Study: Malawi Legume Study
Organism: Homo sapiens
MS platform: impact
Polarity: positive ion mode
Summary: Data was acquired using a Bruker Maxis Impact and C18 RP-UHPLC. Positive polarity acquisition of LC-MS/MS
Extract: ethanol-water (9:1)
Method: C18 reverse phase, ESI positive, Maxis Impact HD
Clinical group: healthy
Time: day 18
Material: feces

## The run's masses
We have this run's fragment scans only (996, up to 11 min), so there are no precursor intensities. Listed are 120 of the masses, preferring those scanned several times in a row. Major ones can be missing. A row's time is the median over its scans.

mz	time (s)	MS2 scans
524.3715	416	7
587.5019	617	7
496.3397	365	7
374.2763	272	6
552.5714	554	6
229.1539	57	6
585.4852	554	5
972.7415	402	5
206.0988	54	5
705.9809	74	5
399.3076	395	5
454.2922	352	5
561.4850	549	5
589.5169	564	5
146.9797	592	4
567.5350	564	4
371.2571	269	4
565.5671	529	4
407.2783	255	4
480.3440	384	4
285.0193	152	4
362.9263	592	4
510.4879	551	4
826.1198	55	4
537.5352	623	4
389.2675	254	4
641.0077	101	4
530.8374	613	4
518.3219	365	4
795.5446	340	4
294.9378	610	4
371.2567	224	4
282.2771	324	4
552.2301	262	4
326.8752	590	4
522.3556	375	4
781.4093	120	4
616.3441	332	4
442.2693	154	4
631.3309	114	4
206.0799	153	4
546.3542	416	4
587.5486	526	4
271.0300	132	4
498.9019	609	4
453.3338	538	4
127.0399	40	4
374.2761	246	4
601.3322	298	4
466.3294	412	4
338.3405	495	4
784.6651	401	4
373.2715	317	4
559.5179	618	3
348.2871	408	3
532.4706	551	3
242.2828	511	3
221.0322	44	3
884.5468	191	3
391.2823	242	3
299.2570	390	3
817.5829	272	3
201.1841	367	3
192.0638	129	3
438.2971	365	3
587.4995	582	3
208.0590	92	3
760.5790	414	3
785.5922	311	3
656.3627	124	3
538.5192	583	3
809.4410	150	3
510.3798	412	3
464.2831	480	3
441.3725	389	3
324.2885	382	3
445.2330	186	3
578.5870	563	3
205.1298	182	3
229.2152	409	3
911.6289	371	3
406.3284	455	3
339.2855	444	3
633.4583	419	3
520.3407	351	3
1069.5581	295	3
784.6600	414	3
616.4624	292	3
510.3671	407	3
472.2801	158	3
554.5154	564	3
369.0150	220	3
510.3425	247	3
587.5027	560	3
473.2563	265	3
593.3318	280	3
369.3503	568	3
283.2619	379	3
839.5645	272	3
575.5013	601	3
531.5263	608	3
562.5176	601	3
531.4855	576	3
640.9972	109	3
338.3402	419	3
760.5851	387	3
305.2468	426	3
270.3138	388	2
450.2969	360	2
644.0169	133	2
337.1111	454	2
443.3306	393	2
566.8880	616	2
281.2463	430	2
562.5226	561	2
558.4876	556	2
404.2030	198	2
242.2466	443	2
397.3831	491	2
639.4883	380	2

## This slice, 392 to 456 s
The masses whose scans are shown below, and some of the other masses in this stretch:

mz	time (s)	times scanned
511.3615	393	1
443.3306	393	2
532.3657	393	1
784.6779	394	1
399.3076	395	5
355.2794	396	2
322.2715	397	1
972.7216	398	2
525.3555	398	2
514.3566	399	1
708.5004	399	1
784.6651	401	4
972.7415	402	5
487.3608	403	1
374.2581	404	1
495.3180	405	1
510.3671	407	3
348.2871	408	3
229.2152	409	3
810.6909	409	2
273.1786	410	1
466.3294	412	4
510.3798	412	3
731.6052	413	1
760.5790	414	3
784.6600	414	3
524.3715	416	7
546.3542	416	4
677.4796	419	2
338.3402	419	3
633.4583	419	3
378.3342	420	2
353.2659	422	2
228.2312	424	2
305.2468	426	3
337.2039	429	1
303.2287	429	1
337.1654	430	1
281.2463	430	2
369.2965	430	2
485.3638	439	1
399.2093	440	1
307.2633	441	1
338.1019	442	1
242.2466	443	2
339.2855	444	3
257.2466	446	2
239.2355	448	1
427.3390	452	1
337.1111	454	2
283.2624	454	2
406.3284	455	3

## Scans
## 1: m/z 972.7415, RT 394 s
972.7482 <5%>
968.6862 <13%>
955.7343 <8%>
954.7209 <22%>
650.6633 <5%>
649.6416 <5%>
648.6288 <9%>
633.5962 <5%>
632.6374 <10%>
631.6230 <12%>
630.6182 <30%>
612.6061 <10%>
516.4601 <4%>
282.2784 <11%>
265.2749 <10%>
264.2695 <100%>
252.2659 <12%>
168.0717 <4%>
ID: Likely the lipid Hex2Cer 42:2;O2 (C54H101NO13, [M+H]+). A better scan would help confirm this. Confidence 0.82.
Annotated peaks: 252.2659 C17H34N+; 264.2695 C18H34N+; 282.2784 C18H36NO+; 612.6061 C42H78NO+; 630.6182 C42H80NO2+; 632.6374 C42H82NO2+; 648.6288 C42H82NO3+; 650.6633 C46H84N+; 954.7209 C54H100NO12+ loss of H2O

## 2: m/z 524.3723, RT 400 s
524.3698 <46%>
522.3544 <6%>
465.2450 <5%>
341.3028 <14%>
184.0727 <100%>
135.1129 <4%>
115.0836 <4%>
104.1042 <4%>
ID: Tentative composition C26H55NO7P+. Confidence 0.89.
Annotated peaks: 184.0727 C5H15NO4P+; 341.3028 C21H41O3+; 524.3698 C26H55NO7P+ precursor

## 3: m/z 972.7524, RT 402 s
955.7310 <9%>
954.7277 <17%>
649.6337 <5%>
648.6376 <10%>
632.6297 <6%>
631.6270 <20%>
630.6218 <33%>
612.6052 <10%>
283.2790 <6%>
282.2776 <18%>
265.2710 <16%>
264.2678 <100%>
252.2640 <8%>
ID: Tentative composition C58H102NO10+. A better scan would help confirm this. Confidence 0.68.
Annotated peaks: 264.2678 C18H34N+; 282.2776 C18H36NO+; 612.6052 C42H78NO+; 630.6218 C42H80NO2+; 648.6376 C46H82N+; 649.6337 C46H81O+; 955.7310 C58H99O10+ loss of NH3

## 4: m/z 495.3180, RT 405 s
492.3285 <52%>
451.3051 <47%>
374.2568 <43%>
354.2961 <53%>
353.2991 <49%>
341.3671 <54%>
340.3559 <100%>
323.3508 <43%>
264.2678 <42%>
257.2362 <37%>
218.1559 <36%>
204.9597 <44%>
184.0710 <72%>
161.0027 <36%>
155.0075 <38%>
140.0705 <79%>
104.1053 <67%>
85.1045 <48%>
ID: Tentative composition C23H48N2O7P+. This ion alone may not settle the call. Confidence 0.51.
Annotated peaks: 104.1053 C5H14NO+; 140.0705 C7H10NO2+; 155.0075 C5H3N2O4+; 218.1559 C14H20NO+; 264.2678 C18H34N+; 340.3559 C22H46NO+

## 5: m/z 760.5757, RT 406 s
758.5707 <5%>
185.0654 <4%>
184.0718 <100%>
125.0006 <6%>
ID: Likely the lipid PC 34:1 (C42H82NO8P, [M+H]+). Confidence 0.89.
Annotated peaks: 125.0006 C2H6O4P+; 184.0718 C5H15NO4P+

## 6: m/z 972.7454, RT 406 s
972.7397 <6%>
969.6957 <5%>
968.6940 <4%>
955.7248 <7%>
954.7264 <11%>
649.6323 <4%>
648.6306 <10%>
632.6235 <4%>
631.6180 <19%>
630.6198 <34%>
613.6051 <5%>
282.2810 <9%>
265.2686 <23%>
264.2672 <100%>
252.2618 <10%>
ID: Tentative composition C58H102NO10+. A better scan would help confirm this. Confidence 0.70.
Annotated peaks: 264.2672 C18H34N+; 282.2810 C18H36NO+; 630.6198 C42H80NO2+; 631.6180 C46H79+; 648.6306 C42H82NO3+; 955.7248 C58H99O10+ loss of NH3; 972.7397 C58H102NO10+ precursor

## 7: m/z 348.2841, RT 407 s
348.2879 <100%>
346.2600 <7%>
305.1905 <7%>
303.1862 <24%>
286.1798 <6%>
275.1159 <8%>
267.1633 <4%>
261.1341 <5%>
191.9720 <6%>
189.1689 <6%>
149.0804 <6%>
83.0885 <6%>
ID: Tentative composition C22H38NO2+. A better scan would help confirm this.

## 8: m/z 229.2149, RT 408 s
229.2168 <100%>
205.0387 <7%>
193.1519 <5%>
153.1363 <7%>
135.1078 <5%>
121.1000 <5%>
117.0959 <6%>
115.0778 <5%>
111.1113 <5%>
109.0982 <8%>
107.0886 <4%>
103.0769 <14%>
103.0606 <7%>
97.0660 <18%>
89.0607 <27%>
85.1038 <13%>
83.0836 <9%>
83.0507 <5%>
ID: Ion C14H29O2+, likely [M+H]+ of C14H28O2; structure open.

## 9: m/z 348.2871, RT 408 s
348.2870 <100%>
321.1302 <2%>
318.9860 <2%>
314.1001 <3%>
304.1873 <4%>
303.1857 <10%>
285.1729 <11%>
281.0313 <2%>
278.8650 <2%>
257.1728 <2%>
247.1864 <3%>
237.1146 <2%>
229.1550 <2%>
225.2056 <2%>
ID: Tentative composition C22H38NO2+. A better scan would help confirm this.

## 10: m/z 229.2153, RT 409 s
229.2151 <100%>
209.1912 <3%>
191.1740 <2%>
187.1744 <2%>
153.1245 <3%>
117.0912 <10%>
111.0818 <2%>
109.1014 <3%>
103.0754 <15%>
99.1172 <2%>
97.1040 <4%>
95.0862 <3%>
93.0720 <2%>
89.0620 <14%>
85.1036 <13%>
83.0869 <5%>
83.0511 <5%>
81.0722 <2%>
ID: Ion formula C14H29O2+; adduct and structure open. A better scan would help confirm this.

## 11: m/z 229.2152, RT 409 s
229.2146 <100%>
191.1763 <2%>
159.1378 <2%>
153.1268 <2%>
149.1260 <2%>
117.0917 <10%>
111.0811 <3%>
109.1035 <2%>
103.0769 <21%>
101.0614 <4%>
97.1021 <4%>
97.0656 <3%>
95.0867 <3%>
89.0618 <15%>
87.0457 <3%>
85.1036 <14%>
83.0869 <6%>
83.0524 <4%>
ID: Ion C14H29O2+, likely [M+H]+ of C14H28O2; structure open. Confidence 0.96.
Candidates for C14H28O2 [M+H]+, with the chance of each: Ethyl dodecanoate, CCCCCCCCCCCC(=O)OCC 0.08; Myristic acid, CCCCCCCCCCCCCC(=O)O 0.07; none of these 0.85
Annotated peaks: 83.0869 C6H11+; 87.0457 C4H7O2+; 95.0867 C7H11+; 97.0656 C6H9O+; 97.1021 C7H13+; 101.0614 C5H9O2+; 103.0769 C5H11O2+; 111.0811 C7H11O+; 117.0917 C6H13O2+; 159.1378 C9H19O2+ loss of C5H10; 229.2146 C14H29O2+ precursor

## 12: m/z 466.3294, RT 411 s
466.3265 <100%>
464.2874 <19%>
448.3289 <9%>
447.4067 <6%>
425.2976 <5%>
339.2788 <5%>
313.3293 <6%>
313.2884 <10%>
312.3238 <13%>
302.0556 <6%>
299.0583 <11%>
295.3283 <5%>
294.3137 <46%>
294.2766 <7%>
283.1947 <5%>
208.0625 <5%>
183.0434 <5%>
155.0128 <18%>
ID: Ion formula C23H49NO6P+; adduct and structure open. A better scan would help confirm this.

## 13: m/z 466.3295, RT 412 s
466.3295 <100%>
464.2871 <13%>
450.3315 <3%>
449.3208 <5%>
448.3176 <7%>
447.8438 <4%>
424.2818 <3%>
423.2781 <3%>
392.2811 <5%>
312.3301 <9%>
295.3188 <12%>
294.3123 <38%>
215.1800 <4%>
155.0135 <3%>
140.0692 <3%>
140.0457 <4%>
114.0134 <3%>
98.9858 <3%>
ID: Tentative composition C23H49NO6P+. Confidence 0.80.
Annotated peaks: 98.9858 H4O4P+; 140.0457 C3H11NO3P+; 140.0692 C7H10NO2+; 215.1800 C16H23+; 294.3123 C20H40N+; 424.2818 C20H43NO6P+ loss of C3H6; 448.3176 C23H47NO5P+ loss of H2O; 466.3295 C23H49NO6P+ precursor

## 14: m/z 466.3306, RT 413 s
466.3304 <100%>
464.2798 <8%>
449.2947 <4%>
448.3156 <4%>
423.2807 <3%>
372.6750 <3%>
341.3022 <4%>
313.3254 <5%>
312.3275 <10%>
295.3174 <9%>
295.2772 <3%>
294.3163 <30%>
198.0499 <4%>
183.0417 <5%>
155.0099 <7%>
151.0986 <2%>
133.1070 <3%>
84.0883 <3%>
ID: Tentative composition C23H49NO6P+. Confidence 0.55.
Annotated peaks: 155.0099 C3H8O5P+; 183.0417 C5H12O5P+; 294.3163 C20H40N+; 312.3275 C20H42NO+; 341.3022 C21H41O3+; 448.3156 C23H47NO5P+ loss of H2O; 466.3304 C23H49NO6P+ precursor

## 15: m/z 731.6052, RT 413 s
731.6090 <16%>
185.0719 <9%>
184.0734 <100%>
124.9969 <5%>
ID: sphingomyelin; SM 36:1;O2; C41H83N2O6P; [M+H]+.
Annotated peaks: 124.9969 C4HN2O3+; 184.0734 C5H15NO4P+; 731.6090 C41H84N2O6P+ precursor

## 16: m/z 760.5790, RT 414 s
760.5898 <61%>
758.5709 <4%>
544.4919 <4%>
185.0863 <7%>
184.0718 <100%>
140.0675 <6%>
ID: Likely the lipid PC 34:1 (C42H82NO8P, [M+H]+). Confidence 0.76.
Annotated peaks: 184.0718 C5H15NO4P+; 544.4919 C32H66NO5+; 760.5898 C42H83NO8P+ precursor

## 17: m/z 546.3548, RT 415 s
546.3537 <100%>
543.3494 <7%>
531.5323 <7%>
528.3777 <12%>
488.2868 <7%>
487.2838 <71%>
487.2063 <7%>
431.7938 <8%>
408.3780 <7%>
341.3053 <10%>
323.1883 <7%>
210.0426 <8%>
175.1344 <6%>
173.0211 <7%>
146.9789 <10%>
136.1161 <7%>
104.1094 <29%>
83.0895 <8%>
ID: A weak lead: LPC 18:0, C26H54NO7P, [M+Na]+. Confidence 0.58.
Annotated peaks: 175.1344 C9H19O3+; 341.3053 C21H41O3+; 408.3780 C24H51NNaO2+; 487.2838 C23H45NaO7P+ loss of C3H9N; 546.3537 C26H54NNaO7P+ precursor

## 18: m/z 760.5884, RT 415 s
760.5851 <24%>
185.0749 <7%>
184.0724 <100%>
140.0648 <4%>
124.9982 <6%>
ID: Ion C42H83NO8P+, likely [M+H]+ of C42H82NO8P; structure open. Confidence 0.92. Class: Glycerophospholipids.
Annotated peaks: 124.9982 C2H6O4P+; 184.0724 C5H15NO4P+; 760.5851 C42H83NO8P+ precursor

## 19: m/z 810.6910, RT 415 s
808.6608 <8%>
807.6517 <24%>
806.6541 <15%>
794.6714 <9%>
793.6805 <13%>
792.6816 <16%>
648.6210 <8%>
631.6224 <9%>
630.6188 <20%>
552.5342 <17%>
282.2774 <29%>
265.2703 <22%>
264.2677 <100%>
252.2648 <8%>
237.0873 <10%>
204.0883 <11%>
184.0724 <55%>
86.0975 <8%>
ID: Neutral losses: H2O to 792.6816. Fragments with one fitting formula: 86.0975 C5H12N+.

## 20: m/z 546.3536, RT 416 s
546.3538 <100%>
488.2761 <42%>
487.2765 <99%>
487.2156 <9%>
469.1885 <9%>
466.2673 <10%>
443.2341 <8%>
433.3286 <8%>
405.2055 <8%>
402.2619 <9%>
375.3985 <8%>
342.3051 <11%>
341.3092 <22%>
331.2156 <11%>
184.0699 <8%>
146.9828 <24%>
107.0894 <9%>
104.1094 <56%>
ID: A weak lead: LPC 18:0, C26H54NO7P, [M+Na]+. Confidence 0.70.
Annotated peaks: 402.2619 C17H41NO7P+; 405.2055 C17H35NaO7P+; 487.2765 C23H45NaO7P+ loss of C3H9N; 488.2761 C22H44NNaO7P+ loss of C4H10; 546.3538 C26H54NNaO7P+ precursor

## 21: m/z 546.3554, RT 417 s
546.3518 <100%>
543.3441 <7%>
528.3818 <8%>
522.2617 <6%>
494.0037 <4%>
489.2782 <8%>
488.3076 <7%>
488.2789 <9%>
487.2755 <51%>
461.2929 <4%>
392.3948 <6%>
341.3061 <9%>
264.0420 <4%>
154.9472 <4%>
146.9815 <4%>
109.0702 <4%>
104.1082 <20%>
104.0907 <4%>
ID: A weak lead: LPC 18:0, C26H54NO7P, [M+Na]+. Confidence 0.58.
Annotated peaks: 104.1082 C5H14NO+; 146.9815 C2H5NaO4P+; 341.3061 C21H41O3+; 487.2755 C23H45NaO7P+ loss of C3H9N; 488.3076 C23H48NNaO6P+ loss of C3H6O; 546.3518 C26H54NNaO7P+ precursor

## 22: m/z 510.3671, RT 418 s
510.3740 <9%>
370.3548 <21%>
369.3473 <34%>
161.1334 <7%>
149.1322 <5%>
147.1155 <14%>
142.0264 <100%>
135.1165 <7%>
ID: [M+H]+ of C29H52NO4P; probably CC(C)CCCC(C)C1CCC2C3CC=C4CC(OP(=O)(O)OCCN)CCC4(C)C3CCC12C or a near isomer. Confidence 0.75. Class: Steroids and steroid derivatives.
Candidates for C29H52NO4P [M+H]+, with the chance of each: CC(C)CCCC(C)C1CCC2C3CC=C4CC(OP(=O)(O)OCCN)CCC4(C)C3CCC12C 0.28; none of these 0.72
Annotated peaks: 135.1165 C10H15+; 142.0264 C2H9NO4P+; 147.1155 C11H15+; 149.1322 C11H17+; 161.1334 C12H17+; 510.3740 C29H53NO4P+ precursor

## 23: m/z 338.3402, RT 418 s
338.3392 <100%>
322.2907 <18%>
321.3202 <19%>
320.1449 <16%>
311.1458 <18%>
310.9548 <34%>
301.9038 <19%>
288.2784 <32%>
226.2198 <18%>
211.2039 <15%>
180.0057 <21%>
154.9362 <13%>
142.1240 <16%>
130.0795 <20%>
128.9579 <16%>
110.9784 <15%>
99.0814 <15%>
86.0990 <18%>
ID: Tentative composition C22H44NO+. A better scan would help confirm this.

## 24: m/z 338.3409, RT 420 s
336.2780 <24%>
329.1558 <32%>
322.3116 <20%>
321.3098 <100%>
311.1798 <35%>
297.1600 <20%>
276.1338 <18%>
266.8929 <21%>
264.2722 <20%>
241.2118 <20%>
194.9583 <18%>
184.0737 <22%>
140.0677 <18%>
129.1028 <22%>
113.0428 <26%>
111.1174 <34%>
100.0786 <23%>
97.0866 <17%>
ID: Ion formula C22H44NO+; adduct and structure open. A better scan would help confirm this.

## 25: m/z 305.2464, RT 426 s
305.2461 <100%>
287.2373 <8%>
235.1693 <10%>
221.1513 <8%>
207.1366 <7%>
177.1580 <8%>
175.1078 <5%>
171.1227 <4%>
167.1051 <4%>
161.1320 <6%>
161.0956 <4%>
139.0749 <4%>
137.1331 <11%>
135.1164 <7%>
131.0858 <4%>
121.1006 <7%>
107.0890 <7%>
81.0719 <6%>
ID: Ion formula C20H33O2+; adduct and structure open. Confidence 1.00.
Annotated peaks: 121.1006 C9H13+; 131.0858 C10H11+; 135.1164 C10H15+; 137.1331 C10H17+; 139.0749 C8H11O2+; 161.0956 C11H13O+; 161.1320 C12H17+; 167.1051 C10H15O2+; 207.1366 C13H19O2+ loss of C7H14; 221.1513 C14H21O2+ loss of C6H12; 235.1693 C15H23O2+ loss of C5H10; 287.2373 C20H31O+ loss of H2O; 305.2461 C20H33O2+ precursor

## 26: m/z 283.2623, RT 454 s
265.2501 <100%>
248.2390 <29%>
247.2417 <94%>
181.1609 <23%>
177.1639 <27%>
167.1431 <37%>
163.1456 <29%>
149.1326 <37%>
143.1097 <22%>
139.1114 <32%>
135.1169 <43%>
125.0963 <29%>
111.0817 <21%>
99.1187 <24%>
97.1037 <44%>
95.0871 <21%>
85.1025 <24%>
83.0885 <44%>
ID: Ion formula C18H35O2+; adduct and structure open. Confidence 1.00.
Annotated peaks: 85.1025 C6H13+; 95.0871 C7H11+; 111.0817 C7H11O+; 125.0963 C8H13O+; 135.1169 C10H15+; 139.1114 C9H15O+; 149.1326 C11H17+; 167.1431 C11H19O+; 247.2417 C18H31+ loss of 2 H2O; 265.2501 C18H33O+ loss of H2O

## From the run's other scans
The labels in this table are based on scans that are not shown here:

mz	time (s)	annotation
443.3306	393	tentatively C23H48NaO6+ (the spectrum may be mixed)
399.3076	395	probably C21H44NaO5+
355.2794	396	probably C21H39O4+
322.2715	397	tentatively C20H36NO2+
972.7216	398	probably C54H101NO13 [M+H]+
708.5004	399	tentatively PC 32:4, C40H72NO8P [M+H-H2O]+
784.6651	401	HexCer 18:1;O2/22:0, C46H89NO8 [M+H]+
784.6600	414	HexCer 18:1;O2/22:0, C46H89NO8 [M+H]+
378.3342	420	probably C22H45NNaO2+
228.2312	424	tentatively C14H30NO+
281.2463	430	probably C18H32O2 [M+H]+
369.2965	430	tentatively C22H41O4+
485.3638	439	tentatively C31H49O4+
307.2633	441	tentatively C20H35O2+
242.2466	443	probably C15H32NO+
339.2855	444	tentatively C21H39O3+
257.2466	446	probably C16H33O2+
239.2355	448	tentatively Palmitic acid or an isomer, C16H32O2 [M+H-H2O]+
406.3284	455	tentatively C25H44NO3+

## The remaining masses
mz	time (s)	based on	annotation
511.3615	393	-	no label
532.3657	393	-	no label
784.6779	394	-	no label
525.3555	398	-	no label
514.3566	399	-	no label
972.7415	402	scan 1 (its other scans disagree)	likely Hex2Cer 42:2;O2, C54H101NO13 [M+H]+
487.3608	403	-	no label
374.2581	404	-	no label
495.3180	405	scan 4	tentatively C23H48N2O7P+
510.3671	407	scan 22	likely CC(C)CCCC(C)C1CCC2C3CC=C4CC(OP(=O)(O)OCCN)CCC4(C)C3CCC12C or an isomer, C29H52NO4P [M+H]+
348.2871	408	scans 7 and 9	tentatively C22H38NO2+
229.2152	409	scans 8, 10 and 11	probably C14H28O2 [M+H]+
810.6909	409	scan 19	no label
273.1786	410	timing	probably [M+2Na-H]+ of the molecule that gives 229.2152 (C14H28O2)
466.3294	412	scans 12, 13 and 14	probably C23H49NO6P+
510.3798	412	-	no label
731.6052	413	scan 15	SM 36:1;O2, C41H83N2O6P [M+H]+
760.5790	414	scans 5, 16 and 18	likely PC 34:1, C42H82NO8P [M+H]+
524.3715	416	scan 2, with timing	probably [M+H]+ of the molecule that gives 546.3542 (tentatively LPC 18:0)
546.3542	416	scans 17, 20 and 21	tentatively LPC 18:0, C26H54NO7P [M+Na]+
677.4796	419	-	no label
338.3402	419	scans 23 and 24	tentatively C22H44NO+
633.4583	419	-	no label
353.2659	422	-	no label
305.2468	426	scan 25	C20H33O2+
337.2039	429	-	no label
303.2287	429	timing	probably [M+Na]+ of the molecule that gives 281.2463 (C18H32O2)
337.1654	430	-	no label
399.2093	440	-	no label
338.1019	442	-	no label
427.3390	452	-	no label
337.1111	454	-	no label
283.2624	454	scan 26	C18H35O2+

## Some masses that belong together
- At 409 s, 2 masses probably come from one molecule, C14H28O2: 229.2152 [M+H]+ and 273.1786 [M+2Na-H]+.
- At 416 s, 2 masses probably come from one molecule, tentatively LPC 18:0 (C26H54NO7P): 546.3542 [M+Na]+ and 524.3715 [M+H]+.
- At 430 s, 2 masses probably come from one molecule, C18H32O2: 281.2463 [M+H]+ and 303.2287 [M+Na]+.